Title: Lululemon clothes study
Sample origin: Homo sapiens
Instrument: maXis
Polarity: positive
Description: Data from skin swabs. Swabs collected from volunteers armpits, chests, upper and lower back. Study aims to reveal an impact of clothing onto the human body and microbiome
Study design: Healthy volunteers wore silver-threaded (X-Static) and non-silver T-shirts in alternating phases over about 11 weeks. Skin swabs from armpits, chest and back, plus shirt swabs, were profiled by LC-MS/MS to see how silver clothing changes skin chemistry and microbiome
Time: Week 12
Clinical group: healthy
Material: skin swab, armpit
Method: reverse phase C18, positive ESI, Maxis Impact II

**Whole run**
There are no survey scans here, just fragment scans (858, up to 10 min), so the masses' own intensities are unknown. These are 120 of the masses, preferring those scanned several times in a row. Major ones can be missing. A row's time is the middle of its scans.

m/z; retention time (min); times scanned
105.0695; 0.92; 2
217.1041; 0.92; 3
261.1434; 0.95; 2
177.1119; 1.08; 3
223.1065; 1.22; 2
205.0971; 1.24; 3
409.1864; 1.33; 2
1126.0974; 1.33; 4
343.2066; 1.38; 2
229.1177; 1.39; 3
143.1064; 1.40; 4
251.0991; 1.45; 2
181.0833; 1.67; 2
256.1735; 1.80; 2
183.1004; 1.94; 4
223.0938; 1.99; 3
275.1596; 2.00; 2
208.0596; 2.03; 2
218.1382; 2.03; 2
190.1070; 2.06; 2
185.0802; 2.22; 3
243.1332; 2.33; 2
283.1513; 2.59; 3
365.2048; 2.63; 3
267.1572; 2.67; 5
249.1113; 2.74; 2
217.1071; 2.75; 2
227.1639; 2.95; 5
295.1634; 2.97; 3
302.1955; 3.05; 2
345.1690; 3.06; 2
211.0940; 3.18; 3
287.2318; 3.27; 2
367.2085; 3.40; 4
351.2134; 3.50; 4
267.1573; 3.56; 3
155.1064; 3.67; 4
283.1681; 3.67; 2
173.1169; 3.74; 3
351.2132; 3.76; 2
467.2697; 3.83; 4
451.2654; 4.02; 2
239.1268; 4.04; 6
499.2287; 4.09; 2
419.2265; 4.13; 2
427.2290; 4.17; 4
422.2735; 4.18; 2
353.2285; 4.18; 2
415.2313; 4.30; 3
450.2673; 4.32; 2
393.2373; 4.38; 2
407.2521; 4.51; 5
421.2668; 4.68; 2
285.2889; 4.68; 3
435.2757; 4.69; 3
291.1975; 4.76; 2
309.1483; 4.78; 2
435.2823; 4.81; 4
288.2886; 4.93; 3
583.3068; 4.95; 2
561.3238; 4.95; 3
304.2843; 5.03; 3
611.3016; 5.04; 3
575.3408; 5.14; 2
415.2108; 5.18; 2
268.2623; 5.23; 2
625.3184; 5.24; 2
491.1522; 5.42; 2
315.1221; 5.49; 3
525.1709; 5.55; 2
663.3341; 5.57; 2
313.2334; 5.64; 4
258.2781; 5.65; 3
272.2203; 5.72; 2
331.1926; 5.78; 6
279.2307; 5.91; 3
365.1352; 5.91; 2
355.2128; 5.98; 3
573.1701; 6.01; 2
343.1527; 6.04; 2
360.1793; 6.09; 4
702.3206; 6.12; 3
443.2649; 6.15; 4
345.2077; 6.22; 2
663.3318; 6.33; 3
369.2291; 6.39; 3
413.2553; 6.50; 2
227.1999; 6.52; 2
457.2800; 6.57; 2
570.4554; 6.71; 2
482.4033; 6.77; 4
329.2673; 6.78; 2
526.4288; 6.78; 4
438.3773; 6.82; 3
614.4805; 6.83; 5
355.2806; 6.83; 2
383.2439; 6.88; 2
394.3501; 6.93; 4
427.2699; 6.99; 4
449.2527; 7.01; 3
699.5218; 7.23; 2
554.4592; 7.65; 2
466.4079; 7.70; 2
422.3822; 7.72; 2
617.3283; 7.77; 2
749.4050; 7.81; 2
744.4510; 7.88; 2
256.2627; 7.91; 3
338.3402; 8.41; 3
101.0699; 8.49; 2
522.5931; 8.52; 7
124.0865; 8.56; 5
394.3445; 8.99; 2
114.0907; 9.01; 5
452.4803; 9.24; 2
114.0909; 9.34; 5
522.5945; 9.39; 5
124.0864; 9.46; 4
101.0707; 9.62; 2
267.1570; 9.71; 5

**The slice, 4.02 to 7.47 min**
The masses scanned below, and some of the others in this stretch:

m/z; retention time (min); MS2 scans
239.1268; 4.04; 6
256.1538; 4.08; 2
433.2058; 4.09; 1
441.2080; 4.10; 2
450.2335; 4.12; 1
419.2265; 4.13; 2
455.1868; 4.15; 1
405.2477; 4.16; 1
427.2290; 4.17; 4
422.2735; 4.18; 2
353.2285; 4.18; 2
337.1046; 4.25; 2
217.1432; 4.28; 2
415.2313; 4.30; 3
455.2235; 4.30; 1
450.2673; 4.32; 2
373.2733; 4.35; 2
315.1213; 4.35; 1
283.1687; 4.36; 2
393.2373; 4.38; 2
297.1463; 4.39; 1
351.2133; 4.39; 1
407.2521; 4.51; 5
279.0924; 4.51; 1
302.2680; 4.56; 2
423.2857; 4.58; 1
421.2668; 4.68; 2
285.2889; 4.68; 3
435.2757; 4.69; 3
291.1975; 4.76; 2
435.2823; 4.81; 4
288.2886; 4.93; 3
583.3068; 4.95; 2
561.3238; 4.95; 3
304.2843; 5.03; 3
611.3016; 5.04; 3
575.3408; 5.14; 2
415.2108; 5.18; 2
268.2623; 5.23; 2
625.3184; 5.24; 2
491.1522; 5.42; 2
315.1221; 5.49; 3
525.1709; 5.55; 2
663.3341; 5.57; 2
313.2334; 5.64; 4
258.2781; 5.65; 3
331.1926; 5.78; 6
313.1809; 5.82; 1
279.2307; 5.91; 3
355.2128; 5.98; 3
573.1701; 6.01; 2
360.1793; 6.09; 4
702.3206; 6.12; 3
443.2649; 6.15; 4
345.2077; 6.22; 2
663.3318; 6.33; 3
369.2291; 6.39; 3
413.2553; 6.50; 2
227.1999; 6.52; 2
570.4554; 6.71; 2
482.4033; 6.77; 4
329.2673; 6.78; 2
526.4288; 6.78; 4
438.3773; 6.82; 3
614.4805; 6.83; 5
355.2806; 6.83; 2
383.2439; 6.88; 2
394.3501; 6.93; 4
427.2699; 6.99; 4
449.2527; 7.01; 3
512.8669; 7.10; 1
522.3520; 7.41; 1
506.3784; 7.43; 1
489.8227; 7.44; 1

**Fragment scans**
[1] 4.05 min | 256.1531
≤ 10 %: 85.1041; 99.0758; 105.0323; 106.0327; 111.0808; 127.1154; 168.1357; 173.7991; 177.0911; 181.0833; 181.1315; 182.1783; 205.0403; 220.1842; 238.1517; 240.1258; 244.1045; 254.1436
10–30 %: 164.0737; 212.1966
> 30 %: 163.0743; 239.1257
C13H22NO4+; most likely C13H18O4 as [M+NH4]+. No structure assigned. This scan alone may not settle the call. Estimated probability 0.90.
Peaks: m/z 105.0323 C7H5O+; m/z 111.0808 C7H11O+; m/z 163.0743 C10H11O2+; m/z 177.0911 C11H13O2+; m/z 239.1257 C13H19O4+; m/z 240.1258 C12H18NO4+

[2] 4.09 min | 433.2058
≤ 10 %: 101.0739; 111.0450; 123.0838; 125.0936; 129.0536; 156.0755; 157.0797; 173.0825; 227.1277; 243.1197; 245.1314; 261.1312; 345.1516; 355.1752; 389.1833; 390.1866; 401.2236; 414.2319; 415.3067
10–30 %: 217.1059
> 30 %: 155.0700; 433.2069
Tentatively 1,4,7,14,17,20-hexaoxacyclohexacosane-8,13,21,26-tetrone, O=C1CCCCC(=O)OCCOCCOC(=O)CCCCC(=O)OCCOCCO1 (C20H32O10, [M+H]+). Estimated probability 0.61. Likely class: Carboxylic acids and derivatives. This scan alone may not settle the call.
Peaks: m/z 111.0450 C6H7O2+; m/z 129.0536 C6H9O3+; m/z 155.0700 C8H11O3+; m/z 173.0825 C8H13O4+; m/z 217.1059 C10H17O5+; m/z 227.1277 C12H19O4+; m/z 261.1312 C12H21O6+; m/z 345.1516 C16H25O8+; m/z 355.1752 C18H27O7+; m/z 389.1833 C18H29O9+; m/z 433.2069 precursor
Chance of each structure for C20H32O10 [M+H]+: 1,4,7,14,17,20-hexaoxacyclohexacosane-8,13,21,26-tetrone, O=C1CCCCC(=O)OCCOCCOC(=O)CCCCC(=O)OCCOCCO1 61%; other 39%

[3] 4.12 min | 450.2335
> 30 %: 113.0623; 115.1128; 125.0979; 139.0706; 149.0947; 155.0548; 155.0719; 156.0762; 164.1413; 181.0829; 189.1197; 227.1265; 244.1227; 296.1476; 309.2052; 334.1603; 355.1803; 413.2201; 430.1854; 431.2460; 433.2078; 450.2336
Comes out with scan 2, and the two masses fit one molecule, C20H32O10, as [M+H]+ there and [M+NH4]+ here. The ion is then C20H36NO10+.

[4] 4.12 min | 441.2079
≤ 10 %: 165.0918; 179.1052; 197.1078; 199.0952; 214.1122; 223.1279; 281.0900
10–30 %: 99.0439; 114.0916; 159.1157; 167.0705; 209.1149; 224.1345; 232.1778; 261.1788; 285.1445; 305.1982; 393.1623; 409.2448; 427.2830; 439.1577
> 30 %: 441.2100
The ion is C20H34NaO9+. Another ion of the same compound would help confirm this.

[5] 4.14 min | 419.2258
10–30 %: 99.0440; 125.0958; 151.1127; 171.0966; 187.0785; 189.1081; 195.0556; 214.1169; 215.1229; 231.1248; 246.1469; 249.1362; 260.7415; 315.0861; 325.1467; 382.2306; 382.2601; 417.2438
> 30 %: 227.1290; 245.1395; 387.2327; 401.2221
Ion formula probably C20H35O9+. This scan alone may not settle the call.

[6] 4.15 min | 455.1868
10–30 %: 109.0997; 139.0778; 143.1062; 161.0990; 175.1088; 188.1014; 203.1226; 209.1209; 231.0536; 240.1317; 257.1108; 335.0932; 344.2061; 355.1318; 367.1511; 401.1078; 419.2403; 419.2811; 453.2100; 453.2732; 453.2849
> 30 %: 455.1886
Elutes with scan 2, and the two masses fit one molecule, C20H32O10, as [M+H]+ there and [M+Na]+ here. That would make the ion C20H32NaO10+.

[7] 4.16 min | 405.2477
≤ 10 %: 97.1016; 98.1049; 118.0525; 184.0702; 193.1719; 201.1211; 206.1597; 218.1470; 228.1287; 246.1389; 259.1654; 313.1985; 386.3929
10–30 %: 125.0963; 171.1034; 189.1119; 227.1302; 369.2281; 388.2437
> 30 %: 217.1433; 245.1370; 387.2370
Ion formula probably C20H37O8+.
Peaks: m/z 97.1016 C7H13+; m/z 125.0963 C8H13O+; m/z 171.1034 C9H15O3+; m/z 189.1119 C9H17O4+; m/z 217.1433 C11H21O4+; m/z 227.1302 C12H19O4+; m/z 245.1370 C12H21O5+; m/z 313.1985 C17H29O5+; m/z 369.2281 C20H33O6+; m/z 387.2370 C20H35O7+

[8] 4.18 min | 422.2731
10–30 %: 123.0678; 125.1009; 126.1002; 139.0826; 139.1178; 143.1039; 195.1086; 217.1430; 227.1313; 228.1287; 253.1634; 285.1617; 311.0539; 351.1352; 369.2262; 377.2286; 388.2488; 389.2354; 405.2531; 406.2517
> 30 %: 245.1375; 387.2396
Ion formula probably C21H38F2NO5+. This scan alone may not settle the call.

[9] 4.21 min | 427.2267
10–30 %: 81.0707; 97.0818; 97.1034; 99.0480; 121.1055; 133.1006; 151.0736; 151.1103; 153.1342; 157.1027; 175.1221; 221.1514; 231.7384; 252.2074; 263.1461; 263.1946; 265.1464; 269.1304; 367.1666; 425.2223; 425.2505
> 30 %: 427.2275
Ion formula probably C21H34F2NaO5+. Another ion of the same compound would help confirm this.

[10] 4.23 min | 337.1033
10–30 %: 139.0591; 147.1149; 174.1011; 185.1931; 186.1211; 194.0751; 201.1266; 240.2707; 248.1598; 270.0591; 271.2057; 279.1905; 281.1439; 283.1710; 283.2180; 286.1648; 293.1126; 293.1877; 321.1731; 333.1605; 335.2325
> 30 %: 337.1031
Ion formula probably C18H18NaO5+. Another ion of the same compound would help confirm this.

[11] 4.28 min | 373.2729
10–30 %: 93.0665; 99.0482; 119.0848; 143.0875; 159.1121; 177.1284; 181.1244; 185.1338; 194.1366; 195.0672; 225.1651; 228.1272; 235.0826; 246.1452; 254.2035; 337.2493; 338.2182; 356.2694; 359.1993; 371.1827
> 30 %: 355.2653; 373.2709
Ion formula probably C24H37O3+.

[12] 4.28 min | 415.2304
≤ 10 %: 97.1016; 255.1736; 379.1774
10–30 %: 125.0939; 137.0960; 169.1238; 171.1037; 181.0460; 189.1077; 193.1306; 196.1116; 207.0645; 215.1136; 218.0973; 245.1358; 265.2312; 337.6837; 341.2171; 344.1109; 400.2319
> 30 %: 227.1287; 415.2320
The ion is C21H35O8+. May be an in-source fragment.

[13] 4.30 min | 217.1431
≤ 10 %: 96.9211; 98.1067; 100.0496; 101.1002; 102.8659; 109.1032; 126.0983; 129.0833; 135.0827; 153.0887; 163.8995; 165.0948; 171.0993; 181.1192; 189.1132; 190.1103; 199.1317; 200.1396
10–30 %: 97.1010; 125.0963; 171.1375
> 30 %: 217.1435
C11H21O4+; most likely C11H20O4 as [M+H]+. No structure assigned.

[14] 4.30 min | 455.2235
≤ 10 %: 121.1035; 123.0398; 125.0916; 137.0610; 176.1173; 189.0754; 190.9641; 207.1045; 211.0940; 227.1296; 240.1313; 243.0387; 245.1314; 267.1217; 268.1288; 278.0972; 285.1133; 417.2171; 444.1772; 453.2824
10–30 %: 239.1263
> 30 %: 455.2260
Ion formula probably C21H36NaO9+. Another ion of the same compound would help confirm this.

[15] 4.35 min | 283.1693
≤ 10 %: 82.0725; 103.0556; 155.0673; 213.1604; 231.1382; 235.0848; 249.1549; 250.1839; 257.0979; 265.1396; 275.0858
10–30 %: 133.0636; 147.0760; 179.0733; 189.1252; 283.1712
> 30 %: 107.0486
The ion is C19H23O2+. This scan alone may not settle the call. Estimated probability 0.96.
Peaks: m/z 103.0556 C8H7+; m/z 107.0486 C7H7O+; m/z 133.0636 C9H9O+; m/z 189.1252 C13H17O+; m/z 231.1382 C15H19O2+; m/z 283.1712 precursor

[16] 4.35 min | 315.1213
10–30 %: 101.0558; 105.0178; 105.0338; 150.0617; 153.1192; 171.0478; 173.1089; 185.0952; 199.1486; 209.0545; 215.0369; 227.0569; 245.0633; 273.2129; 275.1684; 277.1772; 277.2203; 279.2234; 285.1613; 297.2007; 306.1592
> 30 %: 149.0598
Ion formula probably C18H19O5+. This scan alone may not settle the call. Much of the strong signal is not assigned to this ion.

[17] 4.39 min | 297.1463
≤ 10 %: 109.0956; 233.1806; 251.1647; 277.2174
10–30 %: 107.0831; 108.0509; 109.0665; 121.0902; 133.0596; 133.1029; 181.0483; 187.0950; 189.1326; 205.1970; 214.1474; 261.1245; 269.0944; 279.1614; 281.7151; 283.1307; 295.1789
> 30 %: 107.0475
The ion is C19H21O3+. This scan alone may not settle the call.

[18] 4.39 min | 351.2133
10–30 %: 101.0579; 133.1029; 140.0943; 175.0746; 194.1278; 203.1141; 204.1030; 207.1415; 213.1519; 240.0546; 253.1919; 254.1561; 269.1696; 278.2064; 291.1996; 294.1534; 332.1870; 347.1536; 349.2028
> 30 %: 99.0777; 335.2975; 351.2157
Ion formula probably C20H31O5+. This scan alone may not settle the call. Much of the strong signal is not assigned to this ion.

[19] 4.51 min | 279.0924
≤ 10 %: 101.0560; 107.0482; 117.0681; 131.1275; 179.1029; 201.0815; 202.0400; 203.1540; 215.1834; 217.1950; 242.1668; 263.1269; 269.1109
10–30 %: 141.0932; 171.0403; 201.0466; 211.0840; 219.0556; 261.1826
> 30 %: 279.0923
Ion formula probably C18H16OP+. This scan alone may not settle the call.

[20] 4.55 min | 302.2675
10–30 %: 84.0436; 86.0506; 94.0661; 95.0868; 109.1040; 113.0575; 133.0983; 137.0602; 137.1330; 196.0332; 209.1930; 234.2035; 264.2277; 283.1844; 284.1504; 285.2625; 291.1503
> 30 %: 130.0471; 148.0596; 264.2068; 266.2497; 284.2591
Ion formula probably C17H36NO3+. This scan alone may not settle the call. Much of the strong signal is not assigned to this ion.

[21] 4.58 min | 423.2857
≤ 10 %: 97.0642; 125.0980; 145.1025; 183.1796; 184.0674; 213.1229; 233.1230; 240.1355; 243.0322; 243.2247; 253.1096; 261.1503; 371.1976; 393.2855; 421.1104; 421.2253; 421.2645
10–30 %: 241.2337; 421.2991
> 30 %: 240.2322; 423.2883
[M+H]+ of C20H42N2O5S; probably CCCCCCCCCCCC(=O)NCCC[N+](C)(C)CC(O)CS(=O)(=O)[O-] or a near isomer. Estimated probability 0.76. Likely class: Fatty Acyls. This scan alone may not settle the call.
Peaks: m/z 240.2322 C15H30NO+; m/z 423.2883 precursor

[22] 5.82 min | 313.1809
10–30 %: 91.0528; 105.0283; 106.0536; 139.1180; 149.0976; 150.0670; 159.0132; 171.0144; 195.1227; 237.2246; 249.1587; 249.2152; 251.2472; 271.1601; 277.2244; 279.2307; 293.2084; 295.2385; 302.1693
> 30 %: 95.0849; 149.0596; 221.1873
Ion formula probably C20H25O3+. Much of the strong signal is not assigned to this ion.

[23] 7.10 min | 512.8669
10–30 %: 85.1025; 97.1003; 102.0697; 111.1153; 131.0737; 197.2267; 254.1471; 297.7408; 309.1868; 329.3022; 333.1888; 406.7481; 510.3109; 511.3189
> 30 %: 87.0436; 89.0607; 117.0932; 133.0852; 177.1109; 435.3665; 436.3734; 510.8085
By mass alone: 111.1153 C8H15+, 97.1003 C7H13+, 89.0607 C4H9O2+, 87.0436 C4H7O2+, 85.1025 C6H13+.

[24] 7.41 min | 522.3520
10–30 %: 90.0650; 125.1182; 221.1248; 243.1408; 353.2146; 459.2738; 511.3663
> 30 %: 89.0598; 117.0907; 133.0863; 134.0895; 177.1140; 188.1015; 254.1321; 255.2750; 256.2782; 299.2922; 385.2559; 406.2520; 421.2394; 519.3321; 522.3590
By mass alone: 89.0598 C4H9O2+.

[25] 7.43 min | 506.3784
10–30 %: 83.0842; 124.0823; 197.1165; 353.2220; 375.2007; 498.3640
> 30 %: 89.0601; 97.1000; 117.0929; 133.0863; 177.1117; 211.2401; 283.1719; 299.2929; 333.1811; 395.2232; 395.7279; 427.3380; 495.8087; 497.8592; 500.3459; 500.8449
By mass alone: 117.0929 C6H13O2+, 97.1000 C7H13+, 89.0601 C4H9O2+, 83.0842 C6H11+.

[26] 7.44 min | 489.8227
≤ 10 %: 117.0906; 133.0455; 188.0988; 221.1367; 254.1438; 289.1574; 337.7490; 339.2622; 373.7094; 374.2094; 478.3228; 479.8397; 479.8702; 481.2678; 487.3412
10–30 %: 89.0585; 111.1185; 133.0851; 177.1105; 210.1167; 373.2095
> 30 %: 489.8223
By mass alone: 111.1185 C8H15+, 89.0585 C4H9O2+.

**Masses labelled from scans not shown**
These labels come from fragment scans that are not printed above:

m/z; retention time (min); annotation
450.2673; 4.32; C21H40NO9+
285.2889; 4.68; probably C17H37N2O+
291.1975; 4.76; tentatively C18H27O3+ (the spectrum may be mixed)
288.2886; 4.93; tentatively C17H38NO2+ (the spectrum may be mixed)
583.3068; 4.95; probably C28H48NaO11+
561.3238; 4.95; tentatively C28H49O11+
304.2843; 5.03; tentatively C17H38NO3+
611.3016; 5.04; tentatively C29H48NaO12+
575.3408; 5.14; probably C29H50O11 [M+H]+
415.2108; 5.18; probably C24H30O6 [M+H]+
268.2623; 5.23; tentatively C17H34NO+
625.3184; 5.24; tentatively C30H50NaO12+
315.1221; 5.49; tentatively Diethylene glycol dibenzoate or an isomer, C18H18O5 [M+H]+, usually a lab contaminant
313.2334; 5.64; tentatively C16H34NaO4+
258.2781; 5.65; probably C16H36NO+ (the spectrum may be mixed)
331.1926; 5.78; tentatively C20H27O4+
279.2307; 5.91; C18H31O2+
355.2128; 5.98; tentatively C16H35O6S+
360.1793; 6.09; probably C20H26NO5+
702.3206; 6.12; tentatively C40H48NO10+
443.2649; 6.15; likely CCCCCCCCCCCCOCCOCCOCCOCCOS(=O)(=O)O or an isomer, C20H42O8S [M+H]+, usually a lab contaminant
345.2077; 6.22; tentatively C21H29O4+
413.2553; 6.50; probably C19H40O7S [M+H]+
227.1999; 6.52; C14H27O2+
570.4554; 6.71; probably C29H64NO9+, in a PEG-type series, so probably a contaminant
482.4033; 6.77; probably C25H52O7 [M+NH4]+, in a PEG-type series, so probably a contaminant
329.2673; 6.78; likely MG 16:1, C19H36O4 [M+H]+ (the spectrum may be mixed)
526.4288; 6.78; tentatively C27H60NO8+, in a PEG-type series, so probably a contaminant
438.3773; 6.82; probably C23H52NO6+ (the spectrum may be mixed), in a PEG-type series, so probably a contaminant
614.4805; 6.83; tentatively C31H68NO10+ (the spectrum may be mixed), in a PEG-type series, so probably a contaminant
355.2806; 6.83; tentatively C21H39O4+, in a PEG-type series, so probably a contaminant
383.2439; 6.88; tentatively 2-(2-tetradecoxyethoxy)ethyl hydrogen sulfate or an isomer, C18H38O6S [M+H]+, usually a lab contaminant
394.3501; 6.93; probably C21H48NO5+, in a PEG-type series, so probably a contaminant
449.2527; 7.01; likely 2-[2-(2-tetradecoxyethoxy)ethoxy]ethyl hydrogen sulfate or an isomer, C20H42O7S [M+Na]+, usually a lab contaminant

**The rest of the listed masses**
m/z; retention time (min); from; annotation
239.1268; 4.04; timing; probably [M+H]+ of the molecule that gives 256.1538 (C13H18O4)
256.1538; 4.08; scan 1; probably C13H18O4 [M+NH4]+
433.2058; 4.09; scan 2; tentatively 1,4,7,14,17,20-hexaoxacyclohexacosane-8,13,21,26-tetrone, C20H32O10 [M+H]+, usually a lab contaminant
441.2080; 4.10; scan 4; probably C20H34NaO9+
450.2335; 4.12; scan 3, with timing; probably [M+NH4]+ of the molecule that gives 433.2058 (C20H32O10), usually a lab contaminant
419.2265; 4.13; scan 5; tentatively C20H35O9+
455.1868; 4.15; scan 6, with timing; probably [M+Na]+ of the molecule that gives 433.2058 (C20H32O10), usually a lab contaminant
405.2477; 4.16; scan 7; tentatively C20H37O8+
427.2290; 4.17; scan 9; tentatively C21H34F2NaO5+
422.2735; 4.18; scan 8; tentatively C21H38F2NO5+
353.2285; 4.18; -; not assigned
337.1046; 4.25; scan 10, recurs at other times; tentatively C18H18NaO5+ (perhaps background, or a peak's tail)
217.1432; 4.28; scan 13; probably C11H20O4 [M+H]+
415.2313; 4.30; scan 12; probably C21H35O8+
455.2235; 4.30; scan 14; tentatively C21H36NaO9+
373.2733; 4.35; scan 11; tentatively C24H37O3+
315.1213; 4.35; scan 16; tentatively C18H19O5+ (the spectrum may be mixed)
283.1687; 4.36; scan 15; probably C19H23O2+
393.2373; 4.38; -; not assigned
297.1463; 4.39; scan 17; probably C19H21O3+
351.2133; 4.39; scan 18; tentatively C20H31O5+ (the spectrum may be mixed)
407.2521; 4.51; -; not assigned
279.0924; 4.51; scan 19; tentatively C18H16OP+
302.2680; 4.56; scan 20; tentatively C17H36NO3+ (the spectrum may be mixed)
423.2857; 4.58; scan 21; likely CCCCCCCCCCCC(=O)NCCC[N+](C)(C)CC(O)CS(=O)(=O)[O-] or an isomer, C20H42N2O5S [M+H]+, usually a lab contaminant
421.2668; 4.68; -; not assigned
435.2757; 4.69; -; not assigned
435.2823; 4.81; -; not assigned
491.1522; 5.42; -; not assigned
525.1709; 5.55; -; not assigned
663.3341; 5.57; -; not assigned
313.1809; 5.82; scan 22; tentatively C20H25O3+ (the spectrum may be mixed)
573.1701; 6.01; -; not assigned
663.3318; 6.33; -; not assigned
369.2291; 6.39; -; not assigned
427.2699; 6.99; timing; probably [M+H]+ of the molecule that gives 449.2527 (C20H42O7S), usually a lab contaminant
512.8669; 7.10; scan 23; not assigned
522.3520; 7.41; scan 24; not assigned
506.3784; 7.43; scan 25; not assigned
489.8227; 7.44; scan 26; not assigned

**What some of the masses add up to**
- At 4.08 min, 2 masses probably come from one molecule, C13H18O4: 256.1538 [M+NH4]+ and 239.1268 [M+H]+.
- At 4.09 min, 3 masses probably come from one molecule, tentatively 1,4,7,14,17,20-hexaoxacyclohexacosane-8,13,21,26-tetrone (C20H32O10), usually a lab contaminant: 433.2058 [M+H]+, 455.1868 [M+Na]+ and 450.2335 [M+NH4]+.
- At 7.01 min, 2 masses probably come from one molecule, likely 2-[2-(2-tetradecoxyethoxy)ethoxy]ethyl hydrogen sulfate or an isomer (C20H42O7S), usually a lab contaminant: 449.2527 [M+Na]+ and 427.2699 [M+H]+.